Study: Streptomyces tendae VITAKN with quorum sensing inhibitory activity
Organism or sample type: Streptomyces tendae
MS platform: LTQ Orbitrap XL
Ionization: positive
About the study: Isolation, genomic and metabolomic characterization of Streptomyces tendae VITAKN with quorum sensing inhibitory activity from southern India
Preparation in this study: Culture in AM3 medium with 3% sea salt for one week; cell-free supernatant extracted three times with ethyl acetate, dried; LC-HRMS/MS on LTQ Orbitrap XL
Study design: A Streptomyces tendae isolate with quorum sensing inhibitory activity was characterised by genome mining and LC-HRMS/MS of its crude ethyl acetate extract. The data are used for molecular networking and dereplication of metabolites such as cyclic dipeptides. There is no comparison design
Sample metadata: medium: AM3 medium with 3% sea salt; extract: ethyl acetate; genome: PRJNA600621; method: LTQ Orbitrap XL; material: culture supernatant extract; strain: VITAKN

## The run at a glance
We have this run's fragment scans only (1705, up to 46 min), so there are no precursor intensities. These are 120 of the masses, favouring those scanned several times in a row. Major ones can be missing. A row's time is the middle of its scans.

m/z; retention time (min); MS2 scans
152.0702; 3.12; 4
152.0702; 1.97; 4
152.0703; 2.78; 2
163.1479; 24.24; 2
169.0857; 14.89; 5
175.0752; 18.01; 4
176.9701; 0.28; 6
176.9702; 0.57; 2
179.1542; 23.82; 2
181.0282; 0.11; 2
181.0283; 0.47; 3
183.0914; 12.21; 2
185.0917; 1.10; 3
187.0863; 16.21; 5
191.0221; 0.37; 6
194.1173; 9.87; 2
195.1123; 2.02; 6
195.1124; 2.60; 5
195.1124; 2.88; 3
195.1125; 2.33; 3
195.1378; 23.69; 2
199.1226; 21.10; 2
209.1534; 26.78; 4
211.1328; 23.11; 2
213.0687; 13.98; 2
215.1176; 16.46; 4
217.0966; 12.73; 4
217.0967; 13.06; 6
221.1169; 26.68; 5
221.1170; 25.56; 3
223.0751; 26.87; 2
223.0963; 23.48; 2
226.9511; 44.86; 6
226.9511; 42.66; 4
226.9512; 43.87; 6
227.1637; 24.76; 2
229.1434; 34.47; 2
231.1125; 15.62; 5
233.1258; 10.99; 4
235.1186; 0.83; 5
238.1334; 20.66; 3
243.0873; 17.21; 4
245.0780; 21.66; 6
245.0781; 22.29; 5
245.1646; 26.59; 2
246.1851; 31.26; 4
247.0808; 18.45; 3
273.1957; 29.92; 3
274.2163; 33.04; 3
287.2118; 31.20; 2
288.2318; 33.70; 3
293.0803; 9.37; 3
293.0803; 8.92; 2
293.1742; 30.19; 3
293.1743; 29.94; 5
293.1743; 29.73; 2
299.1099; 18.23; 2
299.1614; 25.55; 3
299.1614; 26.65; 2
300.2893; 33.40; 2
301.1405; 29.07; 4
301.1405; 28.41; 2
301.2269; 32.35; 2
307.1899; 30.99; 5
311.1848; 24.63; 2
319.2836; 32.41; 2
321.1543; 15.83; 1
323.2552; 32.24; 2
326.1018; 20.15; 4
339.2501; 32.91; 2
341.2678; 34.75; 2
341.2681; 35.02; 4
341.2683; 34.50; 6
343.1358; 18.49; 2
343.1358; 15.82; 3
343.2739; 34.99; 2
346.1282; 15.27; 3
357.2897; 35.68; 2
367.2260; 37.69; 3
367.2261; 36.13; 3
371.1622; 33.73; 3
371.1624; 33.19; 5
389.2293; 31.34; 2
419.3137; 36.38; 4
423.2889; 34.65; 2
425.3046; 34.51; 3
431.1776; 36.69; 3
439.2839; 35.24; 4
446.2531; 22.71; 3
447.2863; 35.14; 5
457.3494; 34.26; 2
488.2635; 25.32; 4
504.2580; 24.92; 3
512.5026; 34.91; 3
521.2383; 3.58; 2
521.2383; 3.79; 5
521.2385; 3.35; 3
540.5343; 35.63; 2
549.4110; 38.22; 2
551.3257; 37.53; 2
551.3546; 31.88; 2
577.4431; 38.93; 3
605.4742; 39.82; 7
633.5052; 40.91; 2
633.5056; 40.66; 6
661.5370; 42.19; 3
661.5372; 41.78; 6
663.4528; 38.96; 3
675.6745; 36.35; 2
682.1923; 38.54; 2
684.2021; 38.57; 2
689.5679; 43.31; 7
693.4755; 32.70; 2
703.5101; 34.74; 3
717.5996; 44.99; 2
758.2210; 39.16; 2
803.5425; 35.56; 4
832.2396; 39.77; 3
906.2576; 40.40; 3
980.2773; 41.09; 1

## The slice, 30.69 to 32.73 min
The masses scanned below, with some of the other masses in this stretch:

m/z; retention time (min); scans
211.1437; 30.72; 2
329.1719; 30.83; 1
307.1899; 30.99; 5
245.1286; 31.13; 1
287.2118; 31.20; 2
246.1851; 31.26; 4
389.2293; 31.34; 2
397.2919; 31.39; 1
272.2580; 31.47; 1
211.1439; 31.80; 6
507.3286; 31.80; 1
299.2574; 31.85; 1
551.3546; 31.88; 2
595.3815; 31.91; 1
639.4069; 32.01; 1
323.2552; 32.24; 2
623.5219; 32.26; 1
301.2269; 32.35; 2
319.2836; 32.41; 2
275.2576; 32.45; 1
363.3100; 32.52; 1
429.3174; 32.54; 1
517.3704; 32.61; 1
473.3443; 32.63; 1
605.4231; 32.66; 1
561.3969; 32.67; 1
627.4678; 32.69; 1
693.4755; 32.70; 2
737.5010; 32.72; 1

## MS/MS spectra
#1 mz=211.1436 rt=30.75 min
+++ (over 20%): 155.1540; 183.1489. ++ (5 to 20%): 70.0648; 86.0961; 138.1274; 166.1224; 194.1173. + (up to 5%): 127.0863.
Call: Likely formula C11H18N2O2 ([M+H]+, ion C11H19N2O2+). Estimated probability 0.86.
Fragment ions:
- 194.1173: C11H16NO2+ loss of NH3
- 183.1489: C10H19N2O+ loss of CO
- 166.1224: C10H16NO+ loss of CH3NO
- 155.1540: C9H19N2+ loss of C2O2
- 138.1274: C9H16N+ loss of C2H3NO2
- 86.0961: C5H12N+
- 70.0648: C4H8N+

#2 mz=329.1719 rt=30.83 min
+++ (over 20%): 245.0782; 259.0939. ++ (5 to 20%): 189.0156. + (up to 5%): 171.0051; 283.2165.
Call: [M+Na]+ of C18H26O4; a weak lead is Dipentyl phthalate, CCCCCOC(=O)c1ccccc1C(=O)OCCCCC or something close to it. Estimated probability 0.61. Likely class: Benzene and substituted derivatives.
Fragment ions:
- 259.0939: C13H16NaO4+ loss of C5H10
- 245.0782: C12H14NaO4+ loss of C6H12
- 189.0156: C8H6NaO4+

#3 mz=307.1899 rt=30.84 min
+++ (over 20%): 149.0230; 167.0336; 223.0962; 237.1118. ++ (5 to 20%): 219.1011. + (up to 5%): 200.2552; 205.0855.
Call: Likely formula C18H26O4 ([M+H]+, ion C18H27O4+). Estimated probability 0.91. Likely class: Benzene and substituted derivatives.
Fragment ions:
- 237.1118: C13H17O4+ loss of C5H10
- 223.0962: C12H15O4+ loss of C6H12
- 219.1011: C13H15O3+ loss of C5H12O
- 205.0855: C12H13O3+
- 167.0336: C8H7O4+
- 149.0230: C8H5O3+

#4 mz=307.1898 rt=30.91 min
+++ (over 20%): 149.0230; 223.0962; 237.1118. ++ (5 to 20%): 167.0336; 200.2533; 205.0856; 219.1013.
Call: Likely formula C18H26O4 ([M+H]+, ion C18H27O4+). Estimated probability 0.91. Likely class: Benzene and substituted derivatives.
Fragment ions:
- 237.1118: C13H17O4+ loss of C5H10
- 223.0962: C12H15O4+ loss of C6H12
- 219.1013: C13H15O3+ loss of C5H12O
- 205.0856: C12H13O3+
- 167.0336: C8H7O4+
- 149.0230: C8H5O3+

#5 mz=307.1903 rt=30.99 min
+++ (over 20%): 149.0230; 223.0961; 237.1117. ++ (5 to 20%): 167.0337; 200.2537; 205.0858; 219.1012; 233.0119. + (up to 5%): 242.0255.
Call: Likely formula C18H26O4 ([M+H]+, ion C18H27O4+). Estimated probability 0.90. Likely class: Benzene and substituted derivatives.
Fragment ions:
- 237.1117: C13H17O4+ loss of C5H10
- 223.0961: C12H15O4+ loss of C6H12
- 219.1012: C13H15O3+ loss of C5H12O
- 205.0858: C12H13O3+
- 167.0337: C8H7O4+
- 149.0230: C8H5O3+

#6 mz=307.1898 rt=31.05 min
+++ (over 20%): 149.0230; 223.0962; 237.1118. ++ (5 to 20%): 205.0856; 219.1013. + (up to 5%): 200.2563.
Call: Likely formula C18H26O4 ([M+H]+, ion C18H27O4+). Estimated probability 0.92. Likely class: Benzene and substituted derivatives.
Fragment ions:
- 237.1118: C13H17O4+ loss of C5H10
- 223.0962: C12H15O4+ loss of C6H12
- 219.1013: C13H15O3+ loss of C5H12O
- 205.0856: C12H13O3+
- 149.0230: C8H5O3+

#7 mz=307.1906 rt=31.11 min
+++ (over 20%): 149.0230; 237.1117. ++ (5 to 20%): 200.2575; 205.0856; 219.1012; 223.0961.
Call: Likely formula C18H26O4 ([M+H]+, ion C18H27O4+). Estimated probability 0.92. Likely class: Benzene and substituted derivatives.
Fragment ions:
- 237.1117: C13H17O4+ loss of C5H10
- 223.0961: C12H15O4+ loss of C6H12
- 219.1012: C13H15O3+ loss of C5H12O
- 205.0856: C12H13O3+
- 149.0230: C8H5O3+

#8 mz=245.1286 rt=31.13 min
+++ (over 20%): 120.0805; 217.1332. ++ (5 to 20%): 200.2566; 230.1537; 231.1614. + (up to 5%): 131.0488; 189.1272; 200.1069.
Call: [M+H]+ of C14H16N2O2; a weak lead is cyclo(L-Phe-D-Pro), O=C1NC(Cc2ccccc2)C(=O)N2CCCC12 or something close to it. Estimated probability 0.64. Likely class: Carboxylic acids and derivatives.
Chance of each structure for C14H16N2O2 [M+H]+:
- cyclo(L-Phe-D-Pro), O=C1NC(Cc2ccccc2)C(=O)N2CCCC12: 46%
- something else: 54%
Fragment ions:
- 217.1332: C13H17N2O+ loss of CO
- 200.1069: C13H14NO+ loss of CH3NO
- 120.0805: C8H10N+

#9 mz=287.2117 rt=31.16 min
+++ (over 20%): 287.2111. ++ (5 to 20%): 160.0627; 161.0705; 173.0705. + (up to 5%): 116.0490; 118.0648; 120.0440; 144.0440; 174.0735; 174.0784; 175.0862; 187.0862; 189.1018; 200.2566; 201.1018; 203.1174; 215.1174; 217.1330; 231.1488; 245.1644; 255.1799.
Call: Likely formula C18H26N2O ([M+H]+, ion C18H27N2O+). Estimated probability 0.99. Likely class: Diazanaphthalenes.
Fragment ions:
- 287.2111: C18H27N2O+ (precursor)
- 245.1644: C15H21N2O+ loss of C3H6
- 231.1488: C14H19N2O+ loss of C4H8
- 217.1330: C13H17N2O+ loss of C5H10
- 215.1174: C13H15N2O+ loss of C5H12
- 203.1174: C12H15N2O+ loss of C6H12
- 201.1018: C12H13N2O+ loss of C6H14
- 189.1018: C11H13N2O+ loss of C7H14
- 187.0862: C11H11N2O+
- 175.0862: C10H11N2O+
- 173.0705: C10H9N2O+
- 161.0705: C9H9N2O+
- 160.0627: C9H8N2O+•
- 144.0440: C9H6NO+
- 120.0440: C7H6NO+
- 116.0490: C8H6N+

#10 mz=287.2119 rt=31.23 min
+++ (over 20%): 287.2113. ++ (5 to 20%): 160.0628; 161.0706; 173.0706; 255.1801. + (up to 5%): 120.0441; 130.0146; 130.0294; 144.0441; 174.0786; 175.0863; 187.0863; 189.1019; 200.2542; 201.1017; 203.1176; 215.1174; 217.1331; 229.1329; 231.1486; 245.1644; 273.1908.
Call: Likely formula C18H26N2O ([M+H]+, ion C18H27N2O+). Estimated probability 0.98.
Fragment ions:
- 287.2113: C18H27N2O+ (precursor)
- 245.1644: C15H21N2O+ loss of C3H6
- 231.1486: C14H19N2O+ loss of C4H8
- 229.1329: C14H17N2O+ loss of C4H10
- 217.1331: C13H17N2O+ loss of C5H10
- 215.1174: C13H15N2O+ loss of C5H12
- 203.1176: C12H15N2O+ loss of C6H12
- 201.1017: C12H13N2O+ loss of C6H14
- 189.1019: C11H13N2O+ loss of C7H14
- 187.0863: C11H11N2O+
- 175.0863: C10H11N2O+
- 173.0706: C10H9N2O+
- 161.0706: C9H9N2O+
- 160.0628: C9H8N2O+•
- 144.0441: C9H6NO+
- 120.0441: C7H6NO+

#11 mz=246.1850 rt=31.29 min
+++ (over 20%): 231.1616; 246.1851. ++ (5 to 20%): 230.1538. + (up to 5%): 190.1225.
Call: Likely formula C16H23NO ([M+H]+, ion C16H24NO+). Estimated probability 0.71.
Chance of each structure for C16H23NO [M+H]+:
- CC1(C)CCN2CCC(C)(C)c3c(O)ccc1c32: 23%
- 5,7-ditert-butyl-2-methyl-1,3-benzoxazole, Cc1nc2cc(C(C)(C)C)cc(C(C)(C)C)c2o1: 15%
- 6,8-ditert-butyl-2H-pyrano[2,3-c]pyridine, CC(C)(C)c1cc2c(c(C(C)(C)C)n1)OCC=C2: 4%
- something else: 58%
Fragment ions:
- 246.1851: C16H24NO+ (precursor)
- 231.1616: C15H21NO+•
- 230.1538: C15H20NO+ loss of CH4
- 190.1225: C12H16NO+ loss of C4H8

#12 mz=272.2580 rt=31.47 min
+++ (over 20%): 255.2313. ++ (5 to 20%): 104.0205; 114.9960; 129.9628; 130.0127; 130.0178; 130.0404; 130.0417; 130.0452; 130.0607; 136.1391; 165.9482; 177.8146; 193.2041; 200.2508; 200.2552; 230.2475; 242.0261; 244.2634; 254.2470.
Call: The ion is C16H34NO2+. Estimated probability 0.95.
Fragment ions:
- 255.2313: C16H31O2+ loss of NH3
- 254.2470: C16H32NO+ loss of H2O
- 244.2634: C15H34NO+ loss of CO
- 230.2475: C14H32NO+ loss of C2H2O

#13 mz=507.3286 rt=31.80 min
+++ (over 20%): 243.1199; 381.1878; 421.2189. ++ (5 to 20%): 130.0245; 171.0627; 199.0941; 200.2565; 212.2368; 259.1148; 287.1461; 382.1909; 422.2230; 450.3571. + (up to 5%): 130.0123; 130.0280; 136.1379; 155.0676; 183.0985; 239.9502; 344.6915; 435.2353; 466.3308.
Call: Likely formula C27H48O7 ([M+Na]+, ion C27H48NaO7+). Estimated probability 0.81.
Chance of each structure for C27H48O7 [M+Na]+:
- CCCCCCC(C)(C)c1ccc(OCCOCCOCCOCCOCCOCCO)cc1: 19%
- CCC(C)(CC(C)(C)C)c1ccc(OCCOCCOCCOCCOCCOCCO)cc1 (in silico): 4%
- CCCCCC(C)(CC)c1ccc(OCCOCCOCCOCCOCCOCCO)cc1: 3%
- CCC(C)(C)CC(C)(C)c1ccc(OCCOCCOCCOCCOCCOCCO)cc1 (in silico): 3%
- something else: 71%
Fragment ions:
- 435.2353: C22H36NaO7+ loss of C5H12
- 421.2189: C21H34NaO7+ loss of C6H14
- 381.1878: C18H30NaO7+
- 287.1461: C12H24NaO6+
- 259.1148: C10H20NaO6+
- 243.1199: C10H20NaO5+
- 199.0941: C8H16NaO4+
- 171.0627: C6H12NaO4+
- 155.0676: C6H12NaO3+

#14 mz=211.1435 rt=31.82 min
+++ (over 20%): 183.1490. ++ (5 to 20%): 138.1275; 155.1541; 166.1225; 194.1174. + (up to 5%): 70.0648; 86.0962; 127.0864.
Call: Likely formula C11H18N2O2 ([M+H]+, ion C11H19N2O2+). Estimated probability 0.86. Likely class: Carboxylic acids and derivatives.
Fragment ions:
- 194.1174: C11H16NO2+ loss of NH3
- 183.1490: C10H19N2O+ loss of CO
- 166.1225: C10H16NO+ loss of CH3NO
- 155.1541: C9H19N2+ loss of C2O2
- 138.1275: C9H16N+ loss of C2H3NO2

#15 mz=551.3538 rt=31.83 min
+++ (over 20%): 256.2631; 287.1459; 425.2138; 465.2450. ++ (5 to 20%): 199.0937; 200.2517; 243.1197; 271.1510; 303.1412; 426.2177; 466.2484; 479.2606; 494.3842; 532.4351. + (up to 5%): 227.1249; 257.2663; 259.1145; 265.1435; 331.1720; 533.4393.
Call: Likely formula C29H52O8 ([M+Na]+, ion C29H52NaO8+). Estimated probability 0.93. Likely class: Benzene and substituted derivatives.
Fragment ions:
- 479.2606: C24H40NaO8+ loss of C5H12
- 465.2450: C23H38NaO8+ loss of C6H14
- 425.2138: C20H34NaO8+
- 331.1720: C14H28NaO7+
- 303.1412: C12H24NaO7+
- 287.1459: C12H24NaO6+
- 271.1510: C12H24NaO5+
- 243.1197: C10H20NaO5+
- 199.0937: C8H16NaO4+

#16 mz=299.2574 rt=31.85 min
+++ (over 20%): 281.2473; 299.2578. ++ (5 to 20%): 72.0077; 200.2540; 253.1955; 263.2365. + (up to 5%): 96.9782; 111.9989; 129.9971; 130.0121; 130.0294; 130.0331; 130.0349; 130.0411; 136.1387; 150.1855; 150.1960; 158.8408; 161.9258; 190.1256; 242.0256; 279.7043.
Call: Likely formula C18H34O3 ([M+H]+, ion C18H35O3+). Estimated probability 0.78.
Chance of each structure for C18H34O3 [M+H]+:
- 12-Oxooctadecanoic acid, CCCCCCC(=O)CCCCCCCCCCC(=O)O: 20%
- 4-Oxooctadecanoic acid, CCCCCCCCCCCCCCC(=O)CCC(=O)O: 7%
- 10-Oxooctadecanoic acid, CCCCCCCCC(=O)CCCCCCCCC(=O)O: 6%
- something else: 67%
Fragment ions:
- 299.2578: C18H35O3+ (precursor)
- 281.2473: C18H33O2+ loss of H2O
- 263.2365: C18H31O+ loss of 2 H2O

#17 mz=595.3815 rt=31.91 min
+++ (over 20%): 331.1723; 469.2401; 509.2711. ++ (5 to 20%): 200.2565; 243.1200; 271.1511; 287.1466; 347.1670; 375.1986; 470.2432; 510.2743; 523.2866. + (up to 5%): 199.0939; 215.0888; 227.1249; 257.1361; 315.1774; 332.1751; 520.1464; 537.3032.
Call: Tentative composition C31H56NaO9+. Estimated probability 0.69.
Chance of each structure for C31H56O9 [M+Na]+:
- CCCCCCC(C)(C)c1ccc(OCCOCCOCCOCCOCCOCCOCCOCCO)cc1: 5%
- CCC(C)(C)CC(C)(C)c1ccc(OCCOCCOCCOCCOCCOCCOCCOCCO)cc1 (in silico): 5%
- something else: 90%
Fragment ions:
- 523.2866: C26H44NaO9+ loss of C5H12
- 509.2711: C25H42NaO9+ loss of C6H14
- 469.2401: C22H38NaO9+
- 375.1986: C16H32NaO8+
- 347.1670: C14H28NaO8+
- 331.1723: C14H28NaO7+
- 315.1774: C14H28NaO6+
- 287.1466: C12H24NaO6+
- 271.1511: C12H24NaO5+
- 243.1200: C10H20NaO5+

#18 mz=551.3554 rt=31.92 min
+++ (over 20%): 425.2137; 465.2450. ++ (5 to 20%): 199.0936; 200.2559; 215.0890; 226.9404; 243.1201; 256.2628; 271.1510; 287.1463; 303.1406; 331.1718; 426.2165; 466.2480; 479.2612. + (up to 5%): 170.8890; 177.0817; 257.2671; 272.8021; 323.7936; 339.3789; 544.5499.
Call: Likely formula C29H52O8 ([M+Na]+, ion C29H52NaO8+). Estimated probability 0.94. Likely class: Benzene and substituted derivatives.
Fragment ions:
- 479.2612: C24H40NaO8+ loss of C5H12
- 465.2450: C23H38NaO8+ loss of C6H14
- 425.2137: C20H34NaO8+
- 331.1718: C14H28NaO7+
- 303.1406: C12H24NaO7+
- 287.1463: C12H24NaO6+
- 271.1510: C12H24NaO5+
- 243.1201: C10H20NaO5+
- 215.0890: C8H16NaO5+
- 199.0936: C8H16NaO4+

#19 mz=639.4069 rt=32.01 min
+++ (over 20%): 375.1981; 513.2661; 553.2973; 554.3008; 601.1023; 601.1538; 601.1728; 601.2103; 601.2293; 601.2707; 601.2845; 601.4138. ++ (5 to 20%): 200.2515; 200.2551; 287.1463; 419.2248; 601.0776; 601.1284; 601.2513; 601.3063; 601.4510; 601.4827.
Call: Tentatively Nonoxynol-9, CCCCCCCCCc1ccc(OCCOCCOCCOCCOCCOCCOCCOCCOCCO)cc1 (C33H60O10, [M+Na]+). Some main peaks are unassigned, so the spectrum may be mixed.

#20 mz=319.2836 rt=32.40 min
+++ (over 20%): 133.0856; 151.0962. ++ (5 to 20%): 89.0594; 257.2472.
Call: Likely formula C18H38O4 ([M+H]+, ion C18H39O4+). Estimated probability 0.92. Likely class: Organooxygen compounds.
Fragment ions:
- 257.2472: C16H33O2+ loss of C2H6O2
- 151.0962: C6H15O4+

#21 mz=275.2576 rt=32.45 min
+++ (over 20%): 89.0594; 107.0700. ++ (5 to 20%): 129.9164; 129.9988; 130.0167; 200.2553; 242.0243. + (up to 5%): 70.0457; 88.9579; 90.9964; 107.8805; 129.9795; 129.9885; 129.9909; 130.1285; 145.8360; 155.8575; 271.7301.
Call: [M+H]+ of C16H34O3; a weak lead is 2-(2-dodecoxyethoxy)ethanol, CCCCCCCCCCCCOCCOCCO or something close to it. Estimated probability 0.60.
Fragment ions:
- 107.0700: C4H11O3+

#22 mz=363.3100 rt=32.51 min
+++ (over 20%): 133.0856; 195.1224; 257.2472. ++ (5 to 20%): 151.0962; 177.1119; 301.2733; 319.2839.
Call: Likely formula C20H42O5 ([M+H]+, ion C20H43O5+). Estimated probability 0.89. Likely class: Organooxygen compounds.
Fragment ions:
- 319.2839: C18H39O4+ loss of C2H4O
- 301.2733: C18H37O3+ loss of C2H6O2
- 257.2472: C16H33O2+
- 195.1224: C8H19O5+
- 151.0962: C6H15O4+

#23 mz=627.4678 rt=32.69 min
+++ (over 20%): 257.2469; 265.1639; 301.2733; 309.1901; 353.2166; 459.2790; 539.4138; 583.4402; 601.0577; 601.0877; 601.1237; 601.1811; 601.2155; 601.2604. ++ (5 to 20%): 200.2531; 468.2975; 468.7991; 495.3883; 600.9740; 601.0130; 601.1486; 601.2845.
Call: Tentative composition C32H67O11+. Estimated probability 0.58.
Chance of each structure for C32H66O11 [M+H]+:
- CCCCCCCCCCCCOCCOCCOCCOCCOCCOCCOCCOCCOCCOCCO: 38%
- CC(C)CC(C)CC(CC(C)C)OCCOCCOCCOCCOCCOCCOCCOCCOCCOCCO: 4%
- something else: 58%
Fragment ions:
- 583.4402: C30H63O10+ loss of C2H4O
- 539.4138: C28H59O9+ loss of C4H8O2
- 495.3883: C26H55O8+
- 459.2790: C20H43O11+
- 353.2166: C16H33O8+
- 309.1901: C14H29O7+
- 301.2733: C18H37O3+
- 265.1639: C12H25O6+
- 257.2469: C16H33O2+

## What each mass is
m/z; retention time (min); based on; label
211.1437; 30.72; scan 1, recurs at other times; probably C11H18N2O2 [M+H]+ (perhaps background, or a peak's tail)
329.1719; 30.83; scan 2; tentatively Dipentyl phthalate or an isomer, C18H26O4 [M+Na]+, usually a lab contaminant
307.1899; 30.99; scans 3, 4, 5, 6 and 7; probably C18H26O4 [M+H]+
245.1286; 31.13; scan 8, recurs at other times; tentatively cyclo(L-Phe-D-Pro) or an isomer, C14H16N2O2 [M+H]+ (perhaps background, or a peak's tail)
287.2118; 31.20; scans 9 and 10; probably C18H26N2O [M+H]+
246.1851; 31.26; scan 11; probably C16H23NO [M+H]+
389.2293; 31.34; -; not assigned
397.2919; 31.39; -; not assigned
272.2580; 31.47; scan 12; C16H34NO2+
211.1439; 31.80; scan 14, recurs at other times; probably C11H18N2O2 [M+H]+ (perhaps background, or a peak's tail)
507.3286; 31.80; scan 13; probably C27H48O7 [M+Na]+
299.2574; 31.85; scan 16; probably C18H34O3 [M+H]+
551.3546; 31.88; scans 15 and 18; probably C29H52O8 [M+Na]+
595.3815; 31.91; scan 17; tentatively C31H56NaO9+
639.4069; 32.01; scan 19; tentatively Nonoxynol-9, C33H60O10 [M+Na]+ (the spectrum may be mixed), usually a lab contaminant
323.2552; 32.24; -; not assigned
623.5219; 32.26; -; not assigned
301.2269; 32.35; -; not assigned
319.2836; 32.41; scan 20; probably C18H38O4 [M+H]+
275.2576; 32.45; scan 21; tentatively 2-(2-dodecoxyethoxy)ethanol or an isomer, C16H34O3 [M+H]+, usually a lab contaminant
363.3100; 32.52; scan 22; probably C20H42O5 [M+H]+
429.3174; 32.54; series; probably a PEG-type polymer or detergent, one of a series with steps of C2H4O
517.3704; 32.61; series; probably a PEG-type polymer or detergent, one of a series with steps of C2H4O
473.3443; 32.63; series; probably a PEG-type polymer or detergent, one of a series with steps of C2H4O
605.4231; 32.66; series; probably a PEG-type polymer or detergent, one of a series with steps of C2H4O
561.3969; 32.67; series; probably a PEG-type polymer or detergent, one of a series with steps of C2H4O
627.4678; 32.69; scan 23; tentatively C32H67O11+
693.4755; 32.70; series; probably a PEG-type polymer or detergent, one of a series with steps of C2H4O
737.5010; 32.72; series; probably a PEG-type polymer or detergent, one of a series with steps of C2H4O